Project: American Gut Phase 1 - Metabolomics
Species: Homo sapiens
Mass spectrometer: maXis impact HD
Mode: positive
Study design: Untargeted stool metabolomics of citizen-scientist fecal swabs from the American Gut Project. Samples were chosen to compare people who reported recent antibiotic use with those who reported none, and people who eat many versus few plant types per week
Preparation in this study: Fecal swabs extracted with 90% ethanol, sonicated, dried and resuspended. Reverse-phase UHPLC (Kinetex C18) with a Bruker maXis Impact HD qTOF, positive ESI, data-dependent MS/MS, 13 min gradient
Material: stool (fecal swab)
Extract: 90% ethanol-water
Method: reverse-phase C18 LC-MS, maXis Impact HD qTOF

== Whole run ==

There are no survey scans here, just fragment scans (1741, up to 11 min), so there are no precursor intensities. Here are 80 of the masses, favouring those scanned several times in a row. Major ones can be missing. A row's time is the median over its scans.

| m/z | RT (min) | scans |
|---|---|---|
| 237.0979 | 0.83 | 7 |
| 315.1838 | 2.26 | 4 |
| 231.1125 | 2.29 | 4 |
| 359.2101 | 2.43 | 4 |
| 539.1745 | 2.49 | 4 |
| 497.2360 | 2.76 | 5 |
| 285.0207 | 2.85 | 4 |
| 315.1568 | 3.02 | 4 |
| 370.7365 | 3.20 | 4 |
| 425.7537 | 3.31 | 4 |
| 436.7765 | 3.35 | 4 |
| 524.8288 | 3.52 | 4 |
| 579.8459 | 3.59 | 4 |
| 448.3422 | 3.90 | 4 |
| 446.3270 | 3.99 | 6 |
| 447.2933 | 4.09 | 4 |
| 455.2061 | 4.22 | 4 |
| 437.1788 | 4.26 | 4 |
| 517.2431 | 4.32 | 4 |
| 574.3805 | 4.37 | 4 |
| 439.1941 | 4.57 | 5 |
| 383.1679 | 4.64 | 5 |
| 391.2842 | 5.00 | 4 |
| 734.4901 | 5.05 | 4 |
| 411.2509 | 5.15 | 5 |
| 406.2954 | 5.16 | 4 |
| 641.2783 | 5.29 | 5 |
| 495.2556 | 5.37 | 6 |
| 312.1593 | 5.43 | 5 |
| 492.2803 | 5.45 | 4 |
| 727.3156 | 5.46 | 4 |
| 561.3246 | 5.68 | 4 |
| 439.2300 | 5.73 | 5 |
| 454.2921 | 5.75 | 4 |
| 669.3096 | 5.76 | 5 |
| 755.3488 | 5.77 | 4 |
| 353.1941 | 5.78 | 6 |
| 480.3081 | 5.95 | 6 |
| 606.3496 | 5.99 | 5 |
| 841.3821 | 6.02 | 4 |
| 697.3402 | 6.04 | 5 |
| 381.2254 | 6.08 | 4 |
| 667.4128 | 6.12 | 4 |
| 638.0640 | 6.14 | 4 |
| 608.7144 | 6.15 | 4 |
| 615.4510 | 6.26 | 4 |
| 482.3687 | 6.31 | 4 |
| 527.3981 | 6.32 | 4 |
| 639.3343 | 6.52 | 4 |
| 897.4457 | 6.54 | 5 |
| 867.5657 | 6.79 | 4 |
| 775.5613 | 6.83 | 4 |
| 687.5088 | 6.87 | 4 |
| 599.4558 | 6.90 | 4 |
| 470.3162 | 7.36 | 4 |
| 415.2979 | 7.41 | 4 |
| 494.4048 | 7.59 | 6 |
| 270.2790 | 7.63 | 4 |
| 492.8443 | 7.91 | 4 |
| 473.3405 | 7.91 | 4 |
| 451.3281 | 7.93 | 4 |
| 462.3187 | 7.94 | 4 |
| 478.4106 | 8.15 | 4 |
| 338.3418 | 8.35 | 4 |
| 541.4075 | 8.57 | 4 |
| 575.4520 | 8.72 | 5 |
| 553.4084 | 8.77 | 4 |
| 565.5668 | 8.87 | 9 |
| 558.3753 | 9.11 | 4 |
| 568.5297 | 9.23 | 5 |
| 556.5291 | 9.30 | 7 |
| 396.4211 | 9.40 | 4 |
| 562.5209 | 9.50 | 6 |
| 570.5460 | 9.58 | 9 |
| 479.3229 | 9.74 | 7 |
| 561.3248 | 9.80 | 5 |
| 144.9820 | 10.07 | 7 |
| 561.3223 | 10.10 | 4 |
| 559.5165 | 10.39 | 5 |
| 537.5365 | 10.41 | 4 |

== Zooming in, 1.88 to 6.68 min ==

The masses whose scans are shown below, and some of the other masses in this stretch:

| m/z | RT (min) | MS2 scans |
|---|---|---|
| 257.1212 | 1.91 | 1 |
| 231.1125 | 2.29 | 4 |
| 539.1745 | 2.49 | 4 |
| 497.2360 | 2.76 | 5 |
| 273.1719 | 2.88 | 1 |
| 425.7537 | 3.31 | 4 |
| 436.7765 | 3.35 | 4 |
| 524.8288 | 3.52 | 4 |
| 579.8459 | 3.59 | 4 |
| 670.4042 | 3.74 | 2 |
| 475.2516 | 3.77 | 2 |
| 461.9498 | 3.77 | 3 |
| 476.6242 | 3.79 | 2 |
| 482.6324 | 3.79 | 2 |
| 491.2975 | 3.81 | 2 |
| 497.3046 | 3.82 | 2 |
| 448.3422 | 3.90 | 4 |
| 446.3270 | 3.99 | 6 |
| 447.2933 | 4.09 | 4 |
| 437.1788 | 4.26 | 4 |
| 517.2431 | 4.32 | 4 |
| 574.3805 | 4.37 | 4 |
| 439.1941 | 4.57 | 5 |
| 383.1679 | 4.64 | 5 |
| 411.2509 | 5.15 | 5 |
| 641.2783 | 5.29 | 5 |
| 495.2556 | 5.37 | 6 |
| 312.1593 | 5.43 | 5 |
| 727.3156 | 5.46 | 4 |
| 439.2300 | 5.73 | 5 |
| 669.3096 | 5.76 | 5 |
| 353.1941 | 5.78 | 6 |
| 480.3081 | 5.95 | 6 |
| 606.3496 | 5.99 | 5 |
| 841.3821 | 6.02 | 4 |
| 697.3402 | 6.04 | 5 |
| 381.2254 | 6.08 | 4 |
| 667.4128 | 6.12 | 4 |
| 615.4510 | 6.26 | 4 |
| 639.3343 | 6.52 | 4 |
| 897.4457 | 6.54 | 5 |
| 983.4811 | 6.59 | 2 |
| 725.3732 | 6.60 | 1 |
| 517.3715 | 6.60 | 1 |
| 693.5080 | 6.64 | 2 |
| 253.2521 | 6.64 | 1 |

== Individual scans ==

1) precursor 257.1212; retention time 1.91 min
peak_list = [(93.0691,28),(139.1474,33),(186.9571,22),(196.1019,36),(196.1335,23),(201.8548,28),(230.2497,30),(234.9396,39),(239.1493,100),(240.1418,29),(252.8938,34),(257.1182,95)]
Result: Fragments with one fitting formula: 139.1474 C10H19+, 93.0691 C7H9+.

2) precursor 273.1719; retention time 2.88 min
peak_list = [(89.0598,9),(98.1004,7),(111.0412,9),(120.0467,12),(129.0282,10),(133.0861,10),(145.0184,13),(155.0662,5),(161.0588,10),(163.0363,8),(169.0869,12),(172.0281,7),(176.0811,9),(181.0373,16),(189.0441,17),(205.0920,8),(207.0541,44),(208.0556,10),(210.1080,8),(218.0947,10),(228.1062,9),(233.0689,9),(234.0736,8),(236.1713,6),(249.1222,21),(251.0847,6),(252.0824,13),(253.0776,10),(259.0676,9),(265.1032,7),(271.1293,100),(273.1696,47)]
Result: Unassigned.

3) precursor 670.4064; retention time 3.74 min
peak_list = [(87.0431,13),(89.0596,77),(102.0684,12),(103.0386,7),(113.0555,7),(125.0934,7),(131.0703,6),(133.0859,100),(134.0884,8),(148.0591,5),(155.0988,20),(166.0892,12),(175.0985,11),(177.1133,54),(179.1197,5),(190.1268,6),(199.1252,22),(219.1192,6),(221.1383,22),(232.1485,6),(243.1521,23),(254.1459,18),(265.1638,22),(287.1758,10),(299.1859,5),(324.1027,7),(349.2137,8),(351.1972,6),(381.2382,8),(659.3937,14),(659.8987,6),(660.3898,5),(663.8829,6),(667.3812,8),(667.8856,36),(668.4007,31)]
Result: Fragments with one fitting formula: 133.0859 C6H13O3+, 131.0703 C6H11O3+, 103.0386 C4H7O3+, 89.0596 C4H9O2+, 87.0431 C4H7O2+.

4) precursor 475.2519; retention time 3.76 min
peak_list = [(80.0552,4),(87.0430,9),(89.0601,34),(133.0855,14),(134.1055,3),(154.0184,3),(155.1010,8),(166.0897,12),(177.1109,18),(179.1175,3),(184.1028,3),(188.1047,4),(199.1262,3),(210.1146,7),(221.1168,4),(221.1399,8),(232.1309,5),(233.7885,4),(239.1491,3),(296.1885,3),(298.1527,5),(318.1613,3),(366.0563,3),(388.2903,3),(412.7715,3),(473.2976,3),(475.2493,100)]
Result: C21H40NaO10+; most likely C21H40O10 as [M+Na]+. No structure assigned. Another ion of the same compound would help confirm this. (p = 0.77).
Fragment ions:
m/z 475.2493 C21H40NaO10+ (precursor)
m/z 239.1491 C10H23O6+
m/z 221.1168 C13H17O3+
m/z 177.1109 C8H17O4+
m/z 133.0855 C6H13O3+
m/z 89.0601 C4H9O2+
m/z 87.0430 C4H7O2+

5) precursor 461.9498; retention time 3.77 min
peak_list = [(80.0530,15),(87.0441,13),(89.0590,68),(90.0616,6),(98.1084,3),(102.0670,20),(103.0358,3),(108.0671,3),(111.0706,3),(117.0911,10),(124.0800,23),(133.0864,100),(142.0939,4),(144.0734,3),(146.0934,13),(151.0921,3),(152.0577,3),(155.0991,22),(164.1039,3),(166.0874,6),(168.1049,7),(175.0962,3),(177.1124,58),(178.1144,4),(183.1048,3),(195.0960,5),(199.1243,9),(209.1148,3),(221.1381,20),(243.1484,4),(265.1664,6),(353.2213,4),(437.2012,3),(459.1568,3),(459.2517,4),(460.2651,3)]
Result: Fragments with one fitting formula: 133.0864 C6H13O3+, 117.0911 C6H13O2+, 89.0590 C4H9O2+, 87.0441 C4H7O2+.

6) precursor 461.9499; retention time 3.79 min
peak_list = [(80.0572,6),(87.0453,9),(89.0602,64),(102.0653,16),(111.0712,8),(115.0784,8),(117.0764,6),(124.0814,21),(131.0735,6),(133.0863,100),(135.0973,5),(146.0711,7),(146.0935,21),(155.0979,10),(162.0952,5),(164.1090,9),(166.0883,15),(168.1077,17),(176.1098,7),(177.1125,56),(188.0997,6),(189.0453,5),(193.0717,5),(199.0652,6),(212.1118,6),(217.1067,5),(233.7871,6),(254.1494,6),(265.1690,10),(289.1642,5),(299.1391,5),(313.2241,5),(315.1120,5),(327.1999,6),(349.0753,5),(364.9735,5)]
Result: Fragments with one fitting formula: 133.0863 C6H13O3+, 102.0653 C3H8N3O+, 89.0602 C4H9O2+.

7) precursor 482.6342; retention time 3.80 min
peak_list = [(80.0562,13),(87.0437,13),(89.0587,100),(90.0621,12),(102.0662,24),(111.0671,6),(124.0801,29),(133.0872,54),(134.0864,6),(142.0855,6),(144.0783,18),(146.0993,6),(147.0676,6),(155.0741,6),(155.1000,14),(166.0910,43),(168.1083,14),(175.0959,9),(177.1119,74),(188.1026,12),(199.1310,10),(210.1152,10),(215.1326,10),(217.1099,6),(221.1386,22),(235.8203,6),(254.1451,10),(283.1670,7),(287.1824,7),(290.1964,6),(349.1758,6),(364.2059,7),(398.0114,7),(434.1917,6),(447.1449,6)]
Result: Fragments with one fitting formula: 89.0587 C4H9O2+, 87.0437 C4H7O2+.

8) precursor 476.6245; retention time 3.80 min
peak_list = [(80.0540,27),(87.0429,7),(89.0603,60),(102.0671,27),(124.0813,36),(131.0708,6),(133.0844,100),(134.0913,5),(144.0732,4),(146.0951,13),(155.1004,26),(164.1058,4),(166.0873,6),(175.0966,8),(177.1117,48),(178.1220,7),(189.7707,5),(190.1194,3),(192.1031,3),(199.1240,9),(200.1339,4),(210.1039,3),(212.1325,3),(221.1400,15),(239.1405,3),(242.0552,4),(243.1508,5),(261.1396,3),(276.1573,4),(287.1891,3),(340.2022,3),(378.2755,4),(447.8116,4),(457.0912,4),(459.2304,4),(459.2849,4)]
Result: Fragments with one fitting formula: 131.0708 C6H11O3+, 89.0603 C4H9O2+, 87.0429 C4H7O2+.

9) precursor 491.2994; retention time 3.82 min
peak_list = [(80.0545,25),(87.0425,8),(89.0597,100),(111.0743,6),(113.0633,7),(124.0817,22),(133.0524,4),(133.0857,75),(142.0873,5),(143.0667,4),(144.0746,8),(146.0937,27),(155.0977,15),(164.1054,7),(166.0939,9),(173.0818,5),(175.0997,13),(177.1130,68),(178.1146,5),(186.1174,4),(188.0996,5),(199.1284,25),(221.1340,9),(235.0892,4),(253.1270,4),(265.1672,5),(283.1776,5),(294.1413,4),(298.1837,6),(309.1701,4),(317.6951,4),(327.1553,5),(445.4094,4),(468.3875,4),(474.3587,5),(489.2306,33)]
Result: Best ion formula, uncertain: C28H43O7+. Another ion of the same compound would help confirm this. (p = 0.62).
Fragment ions:
m/z 309.1701 C17H25O5+
m/z 253.1270 C10H21O7+

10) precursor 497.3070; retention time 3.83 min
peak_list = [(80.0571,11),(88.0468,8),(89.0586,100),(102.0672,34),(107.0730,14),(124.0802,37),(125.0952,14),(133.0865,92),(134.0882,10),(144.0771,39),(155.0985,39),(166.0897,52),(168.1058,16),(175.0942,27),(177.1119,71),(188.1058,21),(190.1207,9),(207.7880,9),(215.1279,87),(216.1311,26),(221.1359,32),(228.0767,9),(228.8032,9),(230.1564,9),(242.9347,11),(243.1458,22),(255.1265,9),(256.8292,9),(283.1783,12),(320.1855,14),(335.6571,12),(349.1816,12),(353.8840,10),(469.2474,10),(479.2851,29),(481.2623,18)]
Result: Fragments with one fitting formula: 133.0865 C6H13O3+, 89.0586 C4H9O2+.

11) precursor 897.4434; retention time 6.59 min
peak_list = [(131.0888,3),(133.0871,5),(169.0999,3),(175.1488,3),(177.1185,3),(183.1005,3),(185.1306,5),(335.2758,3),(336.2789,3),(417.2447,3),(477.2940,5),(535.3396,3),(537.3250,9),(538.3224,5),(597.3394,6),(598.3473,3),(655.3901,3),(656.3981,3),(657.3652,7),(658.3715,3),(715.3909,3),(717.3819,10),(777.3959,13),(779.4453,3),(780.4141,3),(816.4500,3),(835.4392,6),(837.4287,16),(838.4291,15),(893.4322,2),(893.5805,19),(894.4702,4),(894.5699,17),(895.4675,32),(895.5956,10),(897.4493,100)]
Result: Best ion formula, uncertain: C43H70NaO18+. A better scan would help confirm this.

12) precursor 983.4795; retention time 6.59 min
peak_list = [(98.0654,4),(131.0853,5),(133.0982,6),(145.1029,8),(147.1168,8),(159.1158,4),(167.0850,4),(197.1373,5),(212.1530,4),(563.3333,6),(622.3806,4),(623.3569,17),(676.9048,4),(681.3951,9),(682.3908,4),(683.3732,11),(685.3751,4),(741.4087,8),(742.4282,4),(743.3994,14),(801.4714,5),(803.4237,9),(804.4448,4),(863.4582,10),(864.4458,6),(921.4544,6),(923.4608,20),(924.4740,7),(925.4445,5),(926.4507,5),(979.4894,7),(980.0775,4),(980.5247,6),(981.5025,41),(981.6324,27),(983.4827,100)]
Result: Best ion formula, uncertain: C47H76NaO20+. A better scan would help confirm this. (p = 0.86).
Fragment ions:
m/z 983.4827 C47H76NaO20+ (precursor)
m/z 924.4740 C47H72O18+•
m/z 801.4714 C43H70NaO12+
m/z 683.3732 C37H56NaO10+
m/z 681.3951 C38H58NaO9+
m/z 622.3806 C36H55NaO7+•
m/z 563.3333 C33H48NaO6+
m/z 167.0850 C13H11+
m/z 159.1158 C12H15+
m/z 147.1168 C11H15+
m/z 131.0853 C10H11+

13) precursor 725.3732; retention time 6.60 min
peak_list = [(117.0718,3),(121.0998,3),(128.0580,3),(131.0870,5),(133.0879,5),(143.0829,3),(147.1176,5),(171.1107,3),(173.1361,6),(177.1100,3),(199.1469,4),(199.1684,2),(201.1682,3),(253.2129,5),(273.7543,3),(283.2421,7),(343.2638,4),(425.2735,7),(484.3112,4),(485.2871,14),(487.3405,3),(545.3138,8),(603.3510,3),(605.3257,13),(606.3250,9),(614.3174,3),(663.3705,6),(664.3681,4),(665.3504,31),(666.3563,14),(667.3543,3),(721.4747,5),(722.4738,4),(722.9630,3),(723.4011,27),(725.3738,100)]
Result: Best ion formula, uncertain: C35H58NaO14+. A better scan would help confirm this. (p = 0.79).
Fragment ions:
m/z 725.3738 C35H58NaO14+ (precursor)
m/z 665.3504 C33H54NaO12+ (loss of C2H4O2)
m/z 664.3681 C32H56O14+•
m/z 663.3705 C34H56NaO11+ (loss of CH2O3)
m/z 606.3250 C29H50O13+•
m/z 605.3257 C31H50NaO10+
m/z 545.3138 C24H49O13+
m/z 485.2871 C27H42NaO6+
m/z 425.2735 C20H41O9+
m/z 343.2638 C23H35O2+
m/z 283.2421 C21H31+
m/z 253.2129 C14H30NaO2+
m/z 199.1684 C12H23O2+
m/z 199.1469 C15H19+

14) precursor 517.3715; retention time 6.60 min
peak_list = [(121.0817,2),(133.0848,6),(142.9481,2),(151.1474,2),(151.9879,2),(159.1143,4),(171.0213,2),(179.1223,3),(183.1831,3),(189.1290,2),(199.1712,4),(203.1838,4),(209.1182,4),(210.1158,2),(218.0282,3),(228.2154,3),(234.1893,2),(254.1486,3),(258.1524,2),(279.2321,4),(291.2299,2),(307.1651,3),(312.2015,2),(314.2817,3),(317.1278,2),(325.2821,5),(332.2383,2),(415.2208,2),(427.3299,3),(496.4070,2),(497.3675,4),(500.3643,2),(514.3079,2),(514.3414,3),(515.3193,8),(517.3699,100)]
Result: Best ion formula, uncertain: C26H54NaO8+. Another ion of the same compound would help confirm this.

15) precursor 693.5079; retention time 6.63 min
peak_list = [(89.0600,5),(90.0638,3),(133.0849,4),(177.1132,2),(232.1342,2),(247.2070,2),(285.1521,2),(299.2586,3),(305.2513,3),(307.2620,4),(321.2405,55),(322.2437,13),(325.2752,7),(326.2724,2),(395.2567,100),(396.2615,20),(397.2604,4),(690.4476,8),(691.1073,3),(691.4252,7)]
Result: Best ion formula, uncertain: C42H70NaO6+. (p = 0.65)

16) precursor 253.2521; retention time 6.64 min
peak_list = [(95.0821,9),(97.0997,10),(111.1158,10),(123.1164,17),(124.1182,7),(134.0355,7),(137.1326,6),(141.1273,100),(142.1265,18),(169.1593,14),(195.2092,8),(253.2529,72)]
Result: C17H33O+; most likely C17H32O as [M+H]+. No structure assigned. (p = 0.75).
Fragment ions:
m/z 253.2529 C17H33O+ (precursor)
m/z 195.2092 C14H27+ (loss of C3H6O)
m/z 169.1593 C11H21O+ (loss of C6H12)
m/z 141.1273 C9H17O+
m/z 137.1326 C10H17+
m/z 123.1164 C9H15+
m/z 111.1158 C8H15+

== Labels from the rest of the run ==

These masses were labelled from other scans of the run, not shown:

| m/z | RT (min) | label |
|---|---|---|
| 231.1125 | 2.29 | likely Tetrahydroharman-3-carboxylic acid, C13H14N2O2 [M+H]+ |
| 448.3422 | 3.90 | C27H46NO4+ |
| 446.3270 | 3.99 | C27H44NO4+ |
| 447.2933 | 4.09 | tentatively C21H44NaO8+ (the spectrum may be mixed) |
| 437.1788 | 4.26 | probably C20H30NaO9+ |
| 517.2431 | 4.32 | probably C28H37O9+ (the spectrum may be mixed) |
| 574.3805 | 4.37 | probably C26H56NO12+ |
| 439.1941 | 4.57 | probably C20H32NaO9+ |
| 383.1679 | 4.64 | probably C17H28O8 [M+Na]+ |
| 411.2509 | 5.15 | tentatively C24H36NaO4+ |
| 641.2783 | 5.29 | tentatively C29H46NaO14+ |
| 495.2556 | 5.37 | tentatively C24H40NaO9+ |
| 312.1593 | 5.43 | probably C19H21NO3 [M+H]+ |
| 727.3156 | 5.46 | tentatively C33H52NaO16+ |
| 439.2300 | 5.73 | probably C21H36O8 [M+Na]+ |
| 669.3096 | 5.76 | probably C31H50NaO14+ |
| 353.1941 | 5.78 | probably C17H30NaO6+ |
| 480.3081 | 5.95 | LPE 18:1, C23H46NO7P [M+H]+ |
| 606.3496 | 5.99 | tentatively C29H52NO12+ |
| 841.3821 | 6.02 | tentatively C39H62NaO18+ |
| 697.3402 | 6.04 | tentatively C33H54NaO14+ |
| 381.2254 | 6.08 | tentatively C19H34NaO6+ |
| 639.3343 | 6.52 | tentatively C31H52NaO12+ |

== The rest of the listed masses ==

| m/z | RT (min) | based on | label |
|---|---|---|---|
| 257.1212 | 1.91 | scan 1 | unknown |
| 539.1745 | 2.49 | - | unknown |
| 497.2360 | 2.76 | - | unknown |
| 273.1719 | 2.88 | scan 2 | unknown |
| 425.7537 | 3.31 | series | likely an ethoxylated polymer, in a series with steps of C2H4O |
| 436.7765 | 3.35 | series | likely an ethoxylated polymer, in a series with steps of C2H4O |
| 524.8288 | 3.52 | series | likely an ethoxylated polymer, in a series with steps of C2H4O |
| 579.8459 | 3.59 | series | likely an ethoxylated polymer, in a series with steps of C2H4O |
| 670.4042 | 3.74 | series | likely an ethoxylated polymer, in a series with steps of C2H4O |
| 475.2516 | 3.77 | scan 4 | probably C21H40O10 [M+Na]+ |
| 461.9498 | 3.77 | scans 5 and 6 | unknown |
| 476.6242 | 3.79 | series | likely an ethoxylated polymer, in a series with steps of C2H4O |
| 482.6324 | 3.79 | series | likely an ethoxylated polymer, in a series with steps of C2H4O |
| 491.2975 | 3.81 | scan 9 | tentatively C28H43O7+ |
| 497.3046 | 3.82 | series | likely an ethoxylated polymer, in a series with steps of C2H4O |
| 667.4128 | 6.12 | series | likely an ethoxylated polymer, in a series with steps of C2H4O |
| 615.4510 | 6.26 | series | likely an ethoxylated polymer, in a series with steps of C2H4O |
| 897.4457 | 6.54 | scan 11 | tentatively C43H70NaO18+ |
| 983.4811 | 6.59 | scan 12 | tentatively C47H76NaO20+ |
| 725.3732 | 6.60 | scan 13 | tentatively C35H58NaO14+ |
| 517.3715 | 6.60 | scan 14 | tentatively C26H54NaO8+ |
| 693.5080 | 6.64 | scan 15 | tentatively C42H70NaO6+ |
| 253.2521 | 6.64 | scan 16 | probably C17H32O [M+H]+ |